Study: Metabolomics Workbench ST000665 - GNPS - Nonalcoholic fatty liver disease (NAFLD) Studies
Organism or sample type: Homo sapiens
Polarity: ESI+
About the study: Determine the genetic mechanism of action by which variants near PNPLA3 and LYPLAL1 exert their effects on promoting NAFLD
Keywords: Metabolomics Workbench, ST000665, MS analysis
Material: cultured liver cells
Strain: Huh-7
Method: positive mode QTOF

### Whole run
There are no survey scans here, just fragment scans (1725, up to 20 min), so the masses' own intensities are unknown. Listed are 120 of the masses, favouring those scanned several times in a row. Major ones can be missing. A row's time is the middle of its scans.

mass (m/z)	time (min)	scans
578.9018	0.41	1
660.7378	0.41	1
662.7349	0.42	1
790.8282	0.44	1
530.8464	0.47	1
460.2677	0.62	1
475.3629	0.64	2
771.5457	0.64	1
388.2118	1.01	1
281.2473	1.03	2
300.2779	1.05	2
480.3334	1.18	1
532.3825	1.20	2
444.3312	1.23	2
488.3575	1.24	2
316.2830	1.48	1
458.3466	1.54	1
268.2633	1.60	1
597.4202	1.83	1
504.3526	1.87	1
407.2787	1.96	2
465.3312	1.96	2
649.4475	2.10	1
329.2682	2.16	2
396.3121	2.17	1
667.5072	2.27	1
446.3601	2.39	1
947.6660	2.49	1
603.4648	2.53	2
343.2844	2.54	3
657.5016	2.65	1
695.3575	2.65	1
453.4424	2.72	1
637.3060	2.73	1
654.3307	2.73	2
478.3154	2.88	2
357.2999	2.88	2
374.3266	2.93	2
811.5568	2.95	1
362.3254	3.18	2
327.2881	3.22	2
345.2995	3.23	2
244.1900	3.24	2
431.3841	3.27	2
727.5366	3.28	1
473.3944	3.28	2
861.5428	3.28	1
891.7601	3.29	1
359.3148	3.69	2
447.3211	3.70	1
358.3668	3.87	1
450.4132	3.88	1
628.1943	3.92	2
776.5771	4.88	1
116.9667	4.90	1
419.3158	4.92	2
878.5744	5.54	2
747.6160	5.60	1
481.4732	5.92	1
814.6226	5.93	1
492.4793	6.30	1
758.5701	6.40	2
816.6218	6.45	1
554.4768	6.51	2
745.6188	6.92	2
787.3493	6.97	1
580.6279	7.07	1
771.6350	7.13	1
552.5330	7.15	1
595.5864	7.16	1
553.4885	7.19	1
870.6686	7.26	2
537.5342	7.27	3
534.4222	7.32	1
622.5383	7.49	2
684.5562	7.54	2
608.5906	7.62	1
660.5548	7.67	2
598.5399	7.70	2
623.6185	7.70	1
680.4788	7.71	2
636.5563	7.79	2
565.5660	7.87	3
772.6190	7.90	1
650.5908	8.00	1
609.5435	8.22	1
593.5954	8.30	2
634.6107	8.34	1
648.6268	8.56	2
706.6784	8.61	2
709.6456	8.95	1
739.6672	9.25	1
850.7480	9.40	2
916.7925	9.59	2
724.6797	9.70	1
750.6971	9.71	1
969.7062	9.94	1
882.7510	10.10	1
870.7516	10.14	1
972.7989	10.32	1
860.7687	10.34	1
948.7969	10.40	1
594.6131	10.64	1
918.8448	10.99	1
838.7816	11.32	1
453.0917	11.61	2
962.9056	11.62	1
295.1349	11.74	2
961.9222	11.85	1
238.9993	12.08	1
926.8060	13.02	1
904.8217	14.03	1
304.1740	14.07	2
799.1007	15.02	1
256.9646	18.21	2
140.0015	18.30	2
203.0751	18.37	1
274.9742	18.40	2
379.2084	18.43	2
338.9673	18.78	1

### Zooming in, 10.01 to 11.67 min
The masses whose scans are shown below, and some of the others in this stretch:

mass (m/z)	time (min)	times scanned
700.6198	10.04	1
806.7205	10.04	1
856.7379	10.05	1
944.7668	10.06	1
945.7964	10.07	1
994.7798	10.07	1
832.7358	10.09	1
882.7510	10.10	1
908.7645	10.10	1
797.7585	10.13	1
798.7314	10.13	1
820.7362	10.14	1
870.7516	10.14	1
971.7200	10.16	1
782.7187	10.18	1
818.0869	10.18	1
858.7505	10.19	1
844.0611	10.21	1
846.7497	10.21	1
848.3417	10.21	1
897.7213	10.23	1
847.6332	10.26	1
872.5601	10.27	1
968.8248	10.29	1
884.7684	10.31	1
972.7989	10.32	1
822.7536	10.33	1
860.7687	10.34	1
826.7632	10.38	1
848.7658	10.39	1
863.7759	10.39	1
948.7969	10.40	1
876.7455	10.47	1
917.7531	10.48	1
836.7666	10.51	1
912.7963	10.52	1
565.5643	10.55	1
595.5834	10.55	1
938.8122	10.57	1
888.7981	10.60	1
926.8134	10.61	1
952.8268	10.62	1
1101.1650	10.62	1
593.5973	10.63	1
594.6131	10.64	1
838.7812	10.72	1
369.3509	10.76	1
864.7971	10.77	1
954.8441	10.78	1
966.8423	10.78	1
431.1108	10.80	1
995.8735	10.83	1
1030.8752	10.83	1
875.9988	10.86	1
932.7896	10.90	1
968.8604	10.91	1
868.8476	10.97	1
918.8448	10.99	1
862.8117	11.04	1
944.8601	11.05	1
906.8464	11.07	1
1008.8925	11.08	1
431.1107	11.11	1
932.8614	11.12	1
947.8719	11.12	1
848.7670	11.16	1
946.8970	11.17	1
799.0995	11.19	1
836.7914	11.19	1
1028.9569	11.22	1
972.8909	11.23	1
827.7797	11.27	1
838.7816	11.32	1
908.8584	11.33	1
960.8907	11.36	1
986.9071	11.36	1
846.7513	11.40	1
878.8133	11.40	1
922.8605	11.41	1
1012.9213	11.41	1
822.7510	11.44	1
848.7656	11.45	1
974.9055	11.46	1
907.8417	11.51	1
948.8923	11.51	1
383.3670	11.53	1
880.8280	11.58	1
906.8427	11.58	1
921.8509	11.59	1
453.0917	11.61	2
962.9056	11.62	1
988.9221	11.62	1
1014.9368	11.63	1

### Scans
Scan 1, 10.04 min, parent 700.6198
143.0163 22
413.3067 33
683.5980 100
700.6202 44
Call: [M+NH4]+ of C42H82O4S; a weak lead is octadecyl 3-(3-octadecoxy-3-oxopropyl)sulfanylpropanoate, CCCCCCCCCCCCCCCCCCOC(=O)CCSCCC(=O)OCCCCCCCCCCCCCCCCCC or something close to it. Confidence 0.52.
Fragment ions:
- m/z 143.0163 C6H7O2S+
- m/z 683.5980 C42H83O4S+ (loss of NH3)

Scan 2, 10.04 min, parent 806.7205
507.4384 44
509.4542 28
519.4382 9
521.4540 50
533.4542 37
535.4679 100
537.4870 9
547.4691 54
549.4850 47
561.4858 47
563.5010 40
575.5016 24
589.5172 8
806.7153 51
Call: triacylglycerol; TG 47:2; C50H92O6; [M+NH4]+. Only the total of carbons and double bonds is known.
Fragment ions:
- m/z 533.4542 C34H61O4+
- m/z 537.4870 C34H65O4+
- m/z 561.4858 C36H65O4+
- m/z 575.5016 C37H67O4+
- m/z 589.5172 C38H69O4+

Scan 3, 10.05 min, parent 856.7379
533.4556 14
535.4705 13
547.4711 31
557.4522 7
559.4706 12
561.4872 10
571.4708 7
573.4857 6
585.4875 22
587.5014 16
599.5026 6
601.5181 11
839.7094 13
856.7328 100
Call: triacylglycerol; TG 51:5; C54H94O6; [M+NH4]+. Sum composition; the individual chains are not resolved.
Fragment ions:
- m/z 533.4556 C34H61O4+
- m/z 535.4705 C34H63O4+
- m/z 547.4711 C35H63O4+
- m/z 559.4706 C36H63O4+
- m/z 561.4872 C36H65O4+
- m/z 571.4708 C37H63O4+
- m/z 573.4857 C37H65O4+
- m/z 585.4875 C38H65O4+
- m/z 587.5014 C38H67O4+
- m/z 599.5026 C39H67O4+
- m/z 601.5181 C39H69O4+
- m/z 839.7094 C54H95O6+ (loss of NH3)
- m/z 856.7328 precursor

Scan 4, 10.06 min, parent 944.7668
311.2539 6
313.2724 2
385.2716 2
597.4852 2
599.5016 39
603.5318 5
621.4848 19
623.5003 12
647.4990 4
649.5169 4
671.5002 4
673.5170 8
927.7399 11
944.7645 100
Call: Lipid: TG 58:10 (C61H98O6, [M+NH4]+). Only the total of carbons and double bonds is known.
Fragment ions:
- m/z 599.5016 C39H67O4+
- m/z 649.5169 C43H69O4+
- m/z 673.5170 C45H69O4+
- m/z 927.7399 C61H99O6+ (loss of NH3)
- m/z 944.7645 precursor

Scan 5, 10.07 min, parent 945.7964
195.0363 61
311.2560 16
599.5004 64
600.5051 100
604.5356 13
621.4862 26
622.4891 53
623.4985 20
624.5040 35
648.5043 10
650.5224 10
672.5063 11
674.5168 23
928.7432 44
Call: Tentative composition C54H110N2O8P+.

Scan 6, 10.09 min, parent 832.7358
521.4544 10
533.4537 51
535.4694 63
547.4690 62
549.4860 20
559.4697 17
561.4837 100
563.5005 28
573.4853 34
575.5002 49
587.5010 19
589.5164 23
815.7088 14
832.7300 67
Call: triacylglycerol; TG 49:3; C52H94O6; [M+NH4]+. Sum composition; the individual chains are not resolved.
Fragment ions:
- m/z 521.4544 C33H61O4+
- m/z 549.4860 C35H65O4+
- m/z 587.5010 C38H67O4+

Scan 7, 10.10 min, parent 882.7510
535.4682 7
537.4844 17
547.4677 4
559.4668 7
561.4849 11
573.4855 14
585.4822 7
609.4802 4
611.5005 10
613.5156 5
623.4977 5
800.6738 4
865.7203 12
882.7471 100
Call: Formula only (level 4): ion C56H100NO6+; adduct uncertain.
Fragment ions:
- m/z 573.4855 C37H65O4+
- m/z 609.4802 C39H63NO4+•
- m/z 800.6738 C50H90NO6+ (loss of C6H10)
- m/z 882.7471 precursor

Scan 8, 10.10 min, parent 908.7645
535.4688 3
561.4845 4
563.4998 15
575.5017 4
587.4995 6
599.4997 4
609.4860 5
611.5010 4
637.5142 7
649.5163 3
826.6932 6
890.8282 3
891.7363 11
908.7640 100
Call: Level 4: C58H102NO6+.
Fragment ions:
- m/z 575.5017 C37H67O4+
- m/z 609.4860 C40H65O4+
- m/z 611.5010 C40H67O4+
- m/z 826.6932 C52H92NO6+ (loss of C6H10)
- m/z 908.7640 precursor

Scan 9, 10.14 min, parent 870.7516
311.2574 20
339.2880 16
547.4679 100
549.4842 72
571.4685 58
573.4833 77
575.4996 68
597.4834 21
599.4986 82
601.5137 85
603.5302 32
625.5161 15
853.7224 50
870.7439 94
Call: Formula only (level 4): ion C55H100NO6+; adduct uncertain.
Fragment ions:
- m/z 311.2574 C19H35O3+
- m/z 339.2880 C21H39O3+

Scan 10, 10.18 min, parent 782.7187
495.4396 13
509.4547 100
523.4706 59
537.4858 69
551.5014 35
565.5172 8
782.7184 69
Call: triacylglycerol; TG 45:0; C48H92O6; [M+NH4]+.
Fragment ions:
- m/z 495.4396 C31H59O4+
- m/z 509.4547 C32H61O4+
- m/z 523.4706 C33H63O4+
- m/z 537.4858 C34H65O4+
- m/z 551.5014 C35H67O4+
- m/z 565.5172 C36H69O4+
- m/z 782.7184 precursor

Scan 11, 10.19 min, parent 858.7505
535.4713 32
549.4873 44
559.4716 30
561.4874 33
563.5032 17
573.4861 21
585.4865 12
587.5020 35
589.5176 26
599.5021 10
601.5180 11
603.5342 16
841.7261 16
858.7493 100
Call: Lipid: TG 51:4 (C54H96O6, [M+NH4]+). Sum composition; the individual chains are not resolved.
Fragment ions:
- m/z 535.4713 C34H63O4+
- m/z 549.4873 C35H65O4+
- m/z 559.4716 C36H63O4+
- m/z 561.4874 C36H65O4+
- m/z 563.5032 C36H67O4+
- m/z 573.4861 C37H65O4+
- m/z 585.4865 C38H65O4+
- m/z 587.5020 C38H67O4+
- m/z 589.5176 C38H69O4+
- m/z 599.5021 C39H67O4+
- m/z 601.5180 C39H69O4+
- m/z 603.5342 C39H71O4+
- m/z 841.7261 C54H97O6+ (loss of NH3)
- m/z 858.7493 precursor

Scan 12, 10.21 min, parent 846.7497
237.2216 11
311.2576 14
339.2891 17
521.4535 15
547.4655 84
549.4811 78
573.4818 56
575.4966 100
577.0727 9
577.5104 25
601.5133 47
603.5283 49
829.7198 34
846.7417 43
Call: Ion formula C53H100NO6+; adduct and structure open.

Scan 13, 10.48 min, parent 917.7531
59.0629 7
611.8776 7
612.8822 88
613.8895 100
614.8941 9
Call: Ion formula C58H102NaO6+; adduct and structure open. Another ion of the same compound would help confirm this.

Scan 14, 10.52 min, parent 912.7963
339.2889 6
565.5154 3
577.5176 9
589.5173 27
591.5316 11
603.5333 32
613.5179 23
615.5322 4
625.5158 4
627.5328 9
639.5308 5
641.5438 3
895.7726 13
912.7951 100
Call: Lipid: TG 55:5 (C58H102O6, [M+NH4]+). Sum composition; the individual chains are not resolved.
Fragment ions:
- m/z 339.2889 C21H39O3+
- m/z 577.5176 C37H69O4+
- m/z 589.5173 C38H69O4+
- m/z 603.5333 C39H71O4+
- m/z 613.5179 C40H69O4+
- m/z 615.5322 C40H71O4+
- m/z 627.5328 C41H71O4+
- m/z 641.5438 C41H71NO4+•
- m/z 895.7726 C58H103O6+ (loss of NH3)
- m/z 912.7951 precursor

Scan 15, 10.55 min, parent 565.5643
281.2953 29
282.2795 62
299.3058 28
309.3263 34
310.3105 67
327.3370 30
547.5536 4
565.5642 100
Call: [M+H]+ of C36H72N2O2; probably N-[2-(hexadecanoylamino)ethyl]octadecanamide, CCCCCCCCCCCCCCCCCC(=O)NCCNC(=O)CCCCCCCCCCCCCCC or a near isomer. Confidence 0.73.
Fragment ions:
- m/z 281.2953 C18H37N2+
- m/z 282.2795 C18H36NO+
- m/z 299.3058 C18H39N2O+
- m/z 309.3263 C20H41N2+
- m/z 310.3105 C20H40NO+
- m/z 327.3370 C20H43N2O+
- m/z 565.5642 precursor

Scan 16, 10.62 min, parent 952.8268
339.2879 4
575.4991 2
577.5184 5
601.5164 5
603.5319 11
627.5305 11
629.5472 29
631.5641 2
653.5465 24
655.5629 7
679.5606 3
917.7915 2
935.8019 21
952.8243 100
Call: Tentative composition C61H108NO6+. The selected precursor is its M+2 isotope peak.

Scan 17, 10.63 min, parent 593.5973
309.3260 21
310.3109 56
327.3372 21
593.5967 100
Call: [M+H]+ of C38H76N2O2; a weak lead is CCCCCCCCCCCCCCCCCC(=O)NCCNC(=O)CCCCCCCCCCCCCCCCC or something close to it. Confidence 0.52. Likely class: Fatty Acyls.
Fragment ions:
- m/z 309.3260 C20H41N2+
- m/z 310.3109 C20H40NO+
- m/z 327.3372 C20H43N2O+
- m/z 593.5967 precursor
Possible structures for C38H76N2O2 [M+H]+ (probability):
- CCCCCCCCCCCCCCCCCC(=O)NCCNC(=O)CCCCCCCCCCCCCCCCC, p=44%
- something else, p=56%

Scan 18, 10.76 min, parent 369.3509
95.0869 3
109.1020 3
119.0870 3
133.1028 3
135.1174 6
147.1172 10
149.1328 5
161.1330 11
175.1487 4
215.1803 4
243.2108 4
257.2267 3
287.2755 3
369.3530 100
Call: Ion formula C27H45+; adduct and structure open. Confidence 1.00.
Fragment ions:
- m/z 95.0869 C7H11+
- m/z 109.1020 C8H13+
- m/z 119.0870 C9H11+
- m/z 135.1174 C10H15+
- m/z 147.1172 C11H15+
- m/z 149.1328 C11H17+
- m/z 161.1330 C12H17+
- m/z 175.1487 C13H19+ (loss of C14H26)
- m/z 215.1803 C16H23+ (loss of C11H22)
- m/z 243.2108 C18H27+ (loss of C9H18)
- m/z 257.2267 C19H29+ (loss of C8H16)
- m/z 287.2755 C21H35+ (loss of C6H10)
- m/z 369.3530 precursor

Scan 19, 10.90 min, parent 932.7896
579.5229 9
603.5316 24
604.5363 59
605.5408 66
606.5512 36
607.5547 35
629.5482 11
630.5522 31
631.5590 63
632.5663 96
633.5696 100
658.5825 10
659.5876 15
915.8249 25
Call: Tentative composition C55H107NNaO8+. Another ion of the same compound would help confirm this. Confidence 0.80.
Fragment ions:
- m/z 603.5316 C37H72NaO4+
- m/z 604.5363 C38H70NO4+
- m/z 606.5512 C38H72NO4+
- m/z 629.5482 C39H74NaO4+
- m/z 632.5663 C40H74NO4+
- m/z 633.5696 C37H77O7+
- m/z 659.5876 C39H79O7+

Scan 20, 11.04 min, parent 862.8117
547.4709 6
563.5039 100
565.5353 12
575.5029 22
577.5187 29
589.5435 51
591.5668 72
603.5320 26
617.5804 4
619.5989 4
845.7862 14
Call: Tentative composition C55H108NO5+. Confidence 0.53.
Fragment ions:
- m/z 563.5039 C36H67O4+
- m/z 577.5187 C37H69O4+
- m/z 589.5435 C38H71NO3+•

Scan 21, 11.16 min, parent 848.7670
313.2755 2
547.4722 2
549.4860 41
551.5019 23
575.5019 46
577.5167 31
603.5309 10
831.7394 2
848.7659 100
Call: Lipid: TG 50:2 (C53H98O6, [M+NH4]+).
Fragment ions:
- m/z 313.2755 C19H37O3+
- m/z 547.4722 C35H63O4+
- m/z 549.4860 C35H65O4+
- m/z 551.5019 C35H67O4+
- m/z 575.5019 C37H67O4+
- m/z 577.5167 C37H69O4+
- m/z 848.7659 precursor

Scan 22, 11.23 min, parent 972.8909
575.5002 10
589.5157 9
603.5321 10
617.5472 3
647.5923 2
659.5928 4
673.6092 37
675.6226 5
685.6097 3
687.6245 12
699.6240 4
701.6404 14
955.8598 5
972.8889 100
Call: Tentative composition C62H116NO6+. The selected precursor is its M+2 isotope peak.

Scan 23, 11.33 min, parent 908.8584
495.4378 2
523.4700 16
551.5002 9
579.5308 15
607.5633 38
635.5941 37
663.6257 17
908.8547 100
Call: triacylglycerol; TG 54:0; C57H110O6; [M+NH4]+. Only the total of carbons and double bonds is known.
Fragment ions:
- m/z 523.4700 C33H63O4+

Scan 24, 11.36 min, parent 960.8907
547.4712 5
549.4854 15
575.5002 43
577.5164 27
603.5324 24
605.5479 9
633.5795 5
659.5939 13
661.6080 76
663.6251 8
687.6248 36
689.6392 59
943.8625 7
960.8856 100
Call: Lipid: TG 58:2 (C61H114O6, [M+NH4]+). Only the total of carbons and double bonds is known.
Fragment ions:
- m/z 547.4712 C35H63O4+
- m/z 603.5324 C39H71O4+
- m/z 605.5479 C39H73O4+
- m/z 633.5795 C41H77O4+

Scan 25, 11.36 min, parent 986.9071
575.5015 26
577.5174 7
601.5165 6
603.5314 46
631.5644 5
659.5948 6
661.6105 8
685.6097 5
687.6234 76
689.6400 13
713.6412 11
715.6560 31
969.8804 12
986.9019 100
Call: Formula only (level 4): ion C63H120NO6+; adduct uncertain.
Fragment ions:
- m/z 575.5015 C37H67O4+
- m/z 577.5174 C37H69O4+
- m/z 601.5165 C39H69O4+
- m/z 631.5644 C41H75O4+
- m/z 659.5948 C43H79O4+
- m/z 661.6105 C43H81O4+
- m/z 687.6234 C44H81NO4+•
- m/z 713.6412 C47H85O4+

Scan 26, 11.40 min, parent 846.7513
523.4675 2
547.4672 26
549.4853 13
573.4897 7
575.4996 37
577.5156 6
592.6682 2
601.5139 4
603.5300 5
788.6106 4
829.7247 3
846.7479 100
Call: Lipid: TG 50:3 (C53H96O6, [M+NH4]+). Sum composition; the individual chains are not resolved.
Fragment ions:
- m/z 573.4897 C37H65O4+
- m/z 829.7247 C53H97O6+ (loss of NH3)
- m/z 846.7479 precursor

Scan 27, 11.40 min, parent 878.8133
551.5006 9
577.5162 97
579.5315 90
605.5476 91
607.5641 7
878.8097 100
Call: Lipid: TG 52:1 (C55H104O6, [M+NH4]+). Only the total of carbons and double bonds is known.
Fragment ions:
- m/z 607.5641 C39H75O4+
- m/z 878.8097 precursor

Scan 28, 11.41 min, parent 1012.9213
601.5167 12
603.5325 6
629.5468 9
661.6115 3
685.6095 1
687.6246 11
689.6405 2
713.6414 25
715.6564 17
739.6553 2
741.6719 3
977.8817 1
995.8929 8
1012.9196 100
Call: Level 4: C65H122NO6+.
Fragment ions:
- m/z 601.5167 C39H69O4+
- m/z 603.5325 C39H71O4+
- m/z 661.6115 C43H81O4+
- m/z 713.6414 C47H85O4+
- m/z 1012.9196 precursor

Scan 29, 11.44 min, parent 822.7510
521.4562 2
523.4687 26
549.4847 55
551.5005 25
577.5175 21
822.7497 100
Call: [M+NH4]+ of TG 48:1, C51H96O6 (rule-based lipid annotation).
Fragment ions:
- m/z 521.4562 C33H61O4+
- m/z 577.5175 C37H69O4+
- m/z 822.7497 precursor

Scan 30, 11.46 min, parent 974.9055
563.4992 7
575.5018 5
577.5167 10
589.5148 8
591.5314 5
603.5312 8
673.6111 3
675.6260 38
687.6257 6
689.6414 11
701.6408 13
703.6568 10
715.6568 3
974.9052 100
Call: Level 3: TG 59:2 | C62H116O6 | [M+NH4]+. Sum composition; the individual chains are not resolved.
Fragment ions:
- m/z 575.5018 C37H67O4+
- m/z 577.5167 C37H69O4+
- m/z 673.6111 C44H81O4+
- m/z 675.6260 C44H83O4+
- m/z 687.6257 C45H83O4+
- m/z 689.6414 C45H85O4+
- m/z 974.9052 precursor

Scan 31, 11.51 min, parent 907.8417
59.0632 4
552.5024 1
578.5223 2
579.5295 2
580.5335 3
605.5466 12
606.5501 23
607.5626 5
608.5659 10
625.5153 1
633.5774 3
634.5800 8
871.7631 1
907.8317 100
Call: Tentative composition C57H112NO6+. The selected precursor is its M+1 isotope peak. Confidence 0.68.

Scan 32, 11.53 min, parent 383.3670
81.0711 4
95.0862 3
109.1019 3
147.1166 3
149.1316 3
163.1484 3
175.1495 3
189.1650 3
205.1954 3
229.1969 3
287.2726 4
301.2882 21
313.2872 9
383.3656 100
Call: Ion formula C28H47+; adduct and structure open. Confidence 0.95.
Fragment ions:
- m/z 81.0711 C6H9+
- m/z 95.0862 C7H11+
- m/z 109.1019 C8H13+
- m/z 147.1166 C11H15+
- m/z 163.1484 C12H19+
- m/z 175.1495 C13H19+
- m/z 189.1650 C14H21+ (loss of C14H26)
- m/z 205.1954 C15H25+ (loss of C13H22)
- m/z 229.1969 C17H25+ (loss of C11H22)
- m/z 287.2726 C21H35+ (loss of C7H12)
- m/z 301.2882 C22H37+ (loss of C6H10)
- m/z 383.3656 precursor

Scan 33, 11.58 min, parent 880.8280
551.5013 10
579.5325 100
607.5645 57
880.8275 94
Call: Lipid: TG 52:0 (C55H106O6, [M+NH4]+).
Fragment ions:
- m/z 551.5013 C35H67O4+
- m/z 579.5325 C37H71O4+
- m/z 607.5645 C39H75O4+
- m/z 880.8275 precursor

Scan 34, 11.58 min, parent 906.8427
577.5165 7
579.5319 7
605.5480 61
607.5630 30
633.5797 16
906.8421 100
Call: triacylglycerol; TG 54:1; C57H108O6; [M+NH4]+.
Fragment ions:
- m/z 605.5480 C39H73O4+
- m/z 633.5797 C41H77O4+
- m/z 906.8421 precursor

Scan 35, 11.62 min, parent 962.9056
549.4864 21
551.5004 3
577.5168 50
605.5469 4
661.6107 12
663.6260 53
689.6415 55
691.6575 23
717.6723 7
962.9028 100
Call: triacylglycerol; TG 58:1; C61H116O6; [M+NH4]+. Sum composition; the individual chains are not resolved.
Fragment ions:
- m/z 549.4864 C35H65O4+
- m/z 577.5168 C37H69O4+
- m/z 661.6107 C43H81O4+
- m/z 663.6260 C43H83O4+
- m/z 689.6415 C45H85O4+
- m/z 691.6575 C45H87O4+
- m/z 962.9028 precursor

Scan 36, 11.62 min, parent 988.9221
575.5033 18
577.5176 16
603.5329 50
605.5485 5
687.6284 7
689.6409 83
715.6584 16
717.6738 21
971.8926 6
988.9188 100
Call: Lipid: TG 60:2 (C63H118O6, [M+NH4]+).
Fragment ions:
- m/z 575.5033 C37H67O4+
- m/z 577.5176 C37H69O4+
- m/z 603.5329 C39H71O4+
- m/z 605.5485 C39H73O4+
- m/z 687.6284 C45H83O4+
- m/z 715.6584 C47H87O4+
- m/z 717.6738 C47H89O4+
- m/z 988.9188 precursor

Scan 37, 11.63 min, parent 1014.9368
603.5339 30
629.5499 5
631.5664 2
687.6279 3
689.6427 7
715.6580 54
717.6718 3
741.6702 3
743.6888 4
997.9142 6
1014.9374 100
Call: Level 3: TG 62:3 | C65H120O6 | [M+NH4]+. Only the total of carbons and double bonds is known.
Fragment ions:
- m/z 603.5339 C39H71O4+
- m/z 629.5499 C41H73O4+
- m/z 631.5664 C41H75O4+
- m/z 687.6279 C45H83O4+
- m/z 689.6427 C45H85O4+
- m/z 715.6580 C47H87O4+
- m/z 743.6888 C49H91O4+
- m/z 997.9142 C65H121O6+ (loss of NH3)
- m/z 1014.9374 precursor

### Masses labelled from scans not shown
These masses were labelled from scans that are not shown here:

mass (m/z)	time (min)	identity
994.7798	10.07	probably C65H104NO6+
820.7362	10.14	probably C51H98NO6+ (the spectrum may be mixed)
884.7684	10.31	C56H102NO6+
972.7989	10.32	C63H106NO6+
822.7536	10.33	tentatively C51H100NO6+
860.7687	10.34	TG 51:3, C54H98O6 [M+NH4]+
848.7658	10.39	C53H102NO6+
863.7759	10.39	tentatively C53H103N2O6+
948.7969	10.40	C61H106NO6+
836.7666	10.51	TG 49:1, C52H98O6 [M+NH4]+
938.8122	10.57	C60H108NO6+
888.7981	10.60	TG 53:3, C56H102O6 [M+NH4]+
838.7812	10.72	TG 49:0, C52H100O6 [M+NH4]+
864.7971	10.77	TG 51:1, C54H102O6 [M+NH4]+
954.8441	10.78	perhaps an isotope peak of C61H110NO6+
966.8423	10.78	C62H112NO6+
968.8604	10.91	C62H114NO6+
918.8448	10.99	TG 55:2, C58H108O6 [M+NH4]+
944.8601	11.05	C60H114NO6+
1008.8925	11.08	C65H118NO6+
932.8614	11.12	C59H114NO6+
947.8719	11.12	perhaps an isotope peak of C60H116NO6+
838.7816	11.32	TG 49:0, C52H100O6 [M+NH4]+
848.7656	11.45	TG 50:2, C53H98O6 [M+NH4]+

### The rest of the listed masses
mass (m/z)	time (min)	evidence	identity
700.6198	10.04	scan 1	tentatively octadecyl 3-(3-octadecoxy-3-oxopropyl)sulfanylpropanoate or an isomer, C42H82O4S [M+NH4]+, usually a lab contaminant
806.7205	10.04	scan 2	TG 47:2, C50H92O6 [M+NH4]+
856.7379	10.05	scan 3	TG 51:5, C54H94O6 [M+NH4]+
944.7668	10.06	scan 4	TG 58:10, C61H98O6 [M+NH4]+
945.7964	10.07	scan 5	tentatively C54H110N2O8P+
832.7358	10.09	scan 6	TG 49:3, C52H94O6 [M+NH4]+
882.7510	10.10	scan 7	C56H100NO6+
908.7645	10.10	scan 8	C58H102NO6+
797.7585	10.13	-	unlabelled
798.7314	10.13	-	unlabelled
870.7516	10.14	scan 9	C55H100NO6+
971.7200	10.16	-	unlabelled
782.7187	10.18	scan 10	TG 45:0, C48H92O6 [M+NH4]+
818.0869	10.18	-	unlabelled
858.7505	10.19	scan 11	TG 51:4, C54H96O6 [M+NH4]+
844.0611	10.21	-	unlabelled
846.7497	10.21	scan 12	probably C53H100NO6+
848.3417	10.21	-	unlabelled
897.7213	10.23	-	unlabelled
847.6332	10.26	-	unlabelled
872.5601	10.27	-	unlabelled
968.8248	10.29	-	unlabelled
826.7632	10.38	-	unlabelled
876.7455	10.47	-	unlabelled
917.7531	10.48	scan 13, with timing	probably [M+Na]+ of the molecule that gives 912.7963 (TG 55:5)
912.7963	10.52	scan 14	TG 55:5, C58H102O6 [M+NH4]+
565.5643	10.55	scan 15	likely N-[2-(hexadecanoylamino)ethyl]octadecanamide or an isomer, C36H72N2O2 [M+H]+, usually a lab contaminant
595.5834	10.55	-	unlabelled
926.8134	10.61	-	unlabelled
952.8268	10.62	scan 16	perhaps an isotope peak of C61H108NO6+
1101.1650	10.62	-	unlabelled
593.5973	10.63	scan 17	tentatively CCCCCCCCCCCCCCCCCC(=O)NCCNC(=O)CCCCCCCCCCCCCCCCC or an isomer, C38H76N2O2 [M+H]+, usually a lab contaminant
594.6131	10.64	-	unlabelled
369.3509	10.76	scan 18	C27H45+
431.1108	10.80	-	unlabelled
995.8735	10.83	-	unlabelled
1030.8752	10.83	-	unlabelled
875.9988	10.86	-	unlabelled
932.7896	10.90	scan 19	tentatively C55H107NNaO8+
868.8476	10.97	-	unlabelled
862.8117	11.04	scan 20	tentatively C55H108NO5+
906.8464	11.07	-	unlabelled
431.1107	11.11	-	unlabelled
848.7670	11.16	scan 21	TG 50:2, C53H98O6 [M+NH4]+
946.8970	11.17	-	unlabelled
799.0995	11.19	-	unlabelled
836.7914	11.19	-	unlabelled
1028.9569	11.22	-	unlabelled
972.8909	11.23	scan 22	perhaps an isotope peak of C62H116NO6+
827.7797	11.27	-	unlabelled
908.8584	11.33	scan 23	TG 54:0, C57H110O6 [M+NH4]+
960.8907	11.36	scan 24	TG 58:2, C61H114O6 [M+NH4]+
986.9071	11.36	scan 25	C63H120NO6+
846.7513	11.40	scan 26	TG 50:3, C53H96O6 [M+NH4]+
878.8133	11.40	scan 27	TG 52:1, C55H104O6 [M+NH4]+
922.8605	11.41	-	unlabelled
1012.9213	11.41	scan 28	C65H122NO6+
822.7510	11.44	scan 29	TG 48:1, C51H96O6 [M+NH4]+
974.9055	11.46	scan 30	TG 59:2, C62H116O6 [M+NH4]+
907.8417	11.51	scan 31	perhaps an isotope peak of C57H112NO6+
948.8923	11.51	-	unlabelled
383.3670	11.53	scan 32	C28H47+
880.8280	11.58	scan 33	TG 52:0, C55H106O6 [M+NH4]+
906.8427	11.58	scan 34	TG 54:1, C57H108O6 [M+NH4]+
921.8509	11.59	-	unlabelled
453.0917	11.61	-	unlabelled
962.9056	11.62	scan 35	TG 58:1, C61H116O6 [M+NH4]+
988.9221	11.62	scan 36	TG 60:2, C63H118O6 [M+NH4]+
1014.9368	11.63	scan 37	TG 62:3, C65H120O6 [M+NH4]+

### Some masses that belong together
- At 10.52 min, 2 masses probably come from one molecule, TG 55:5 (C58H102O6): 912.7963 [M+NH4]+ and 917.7531 [M+Na]+.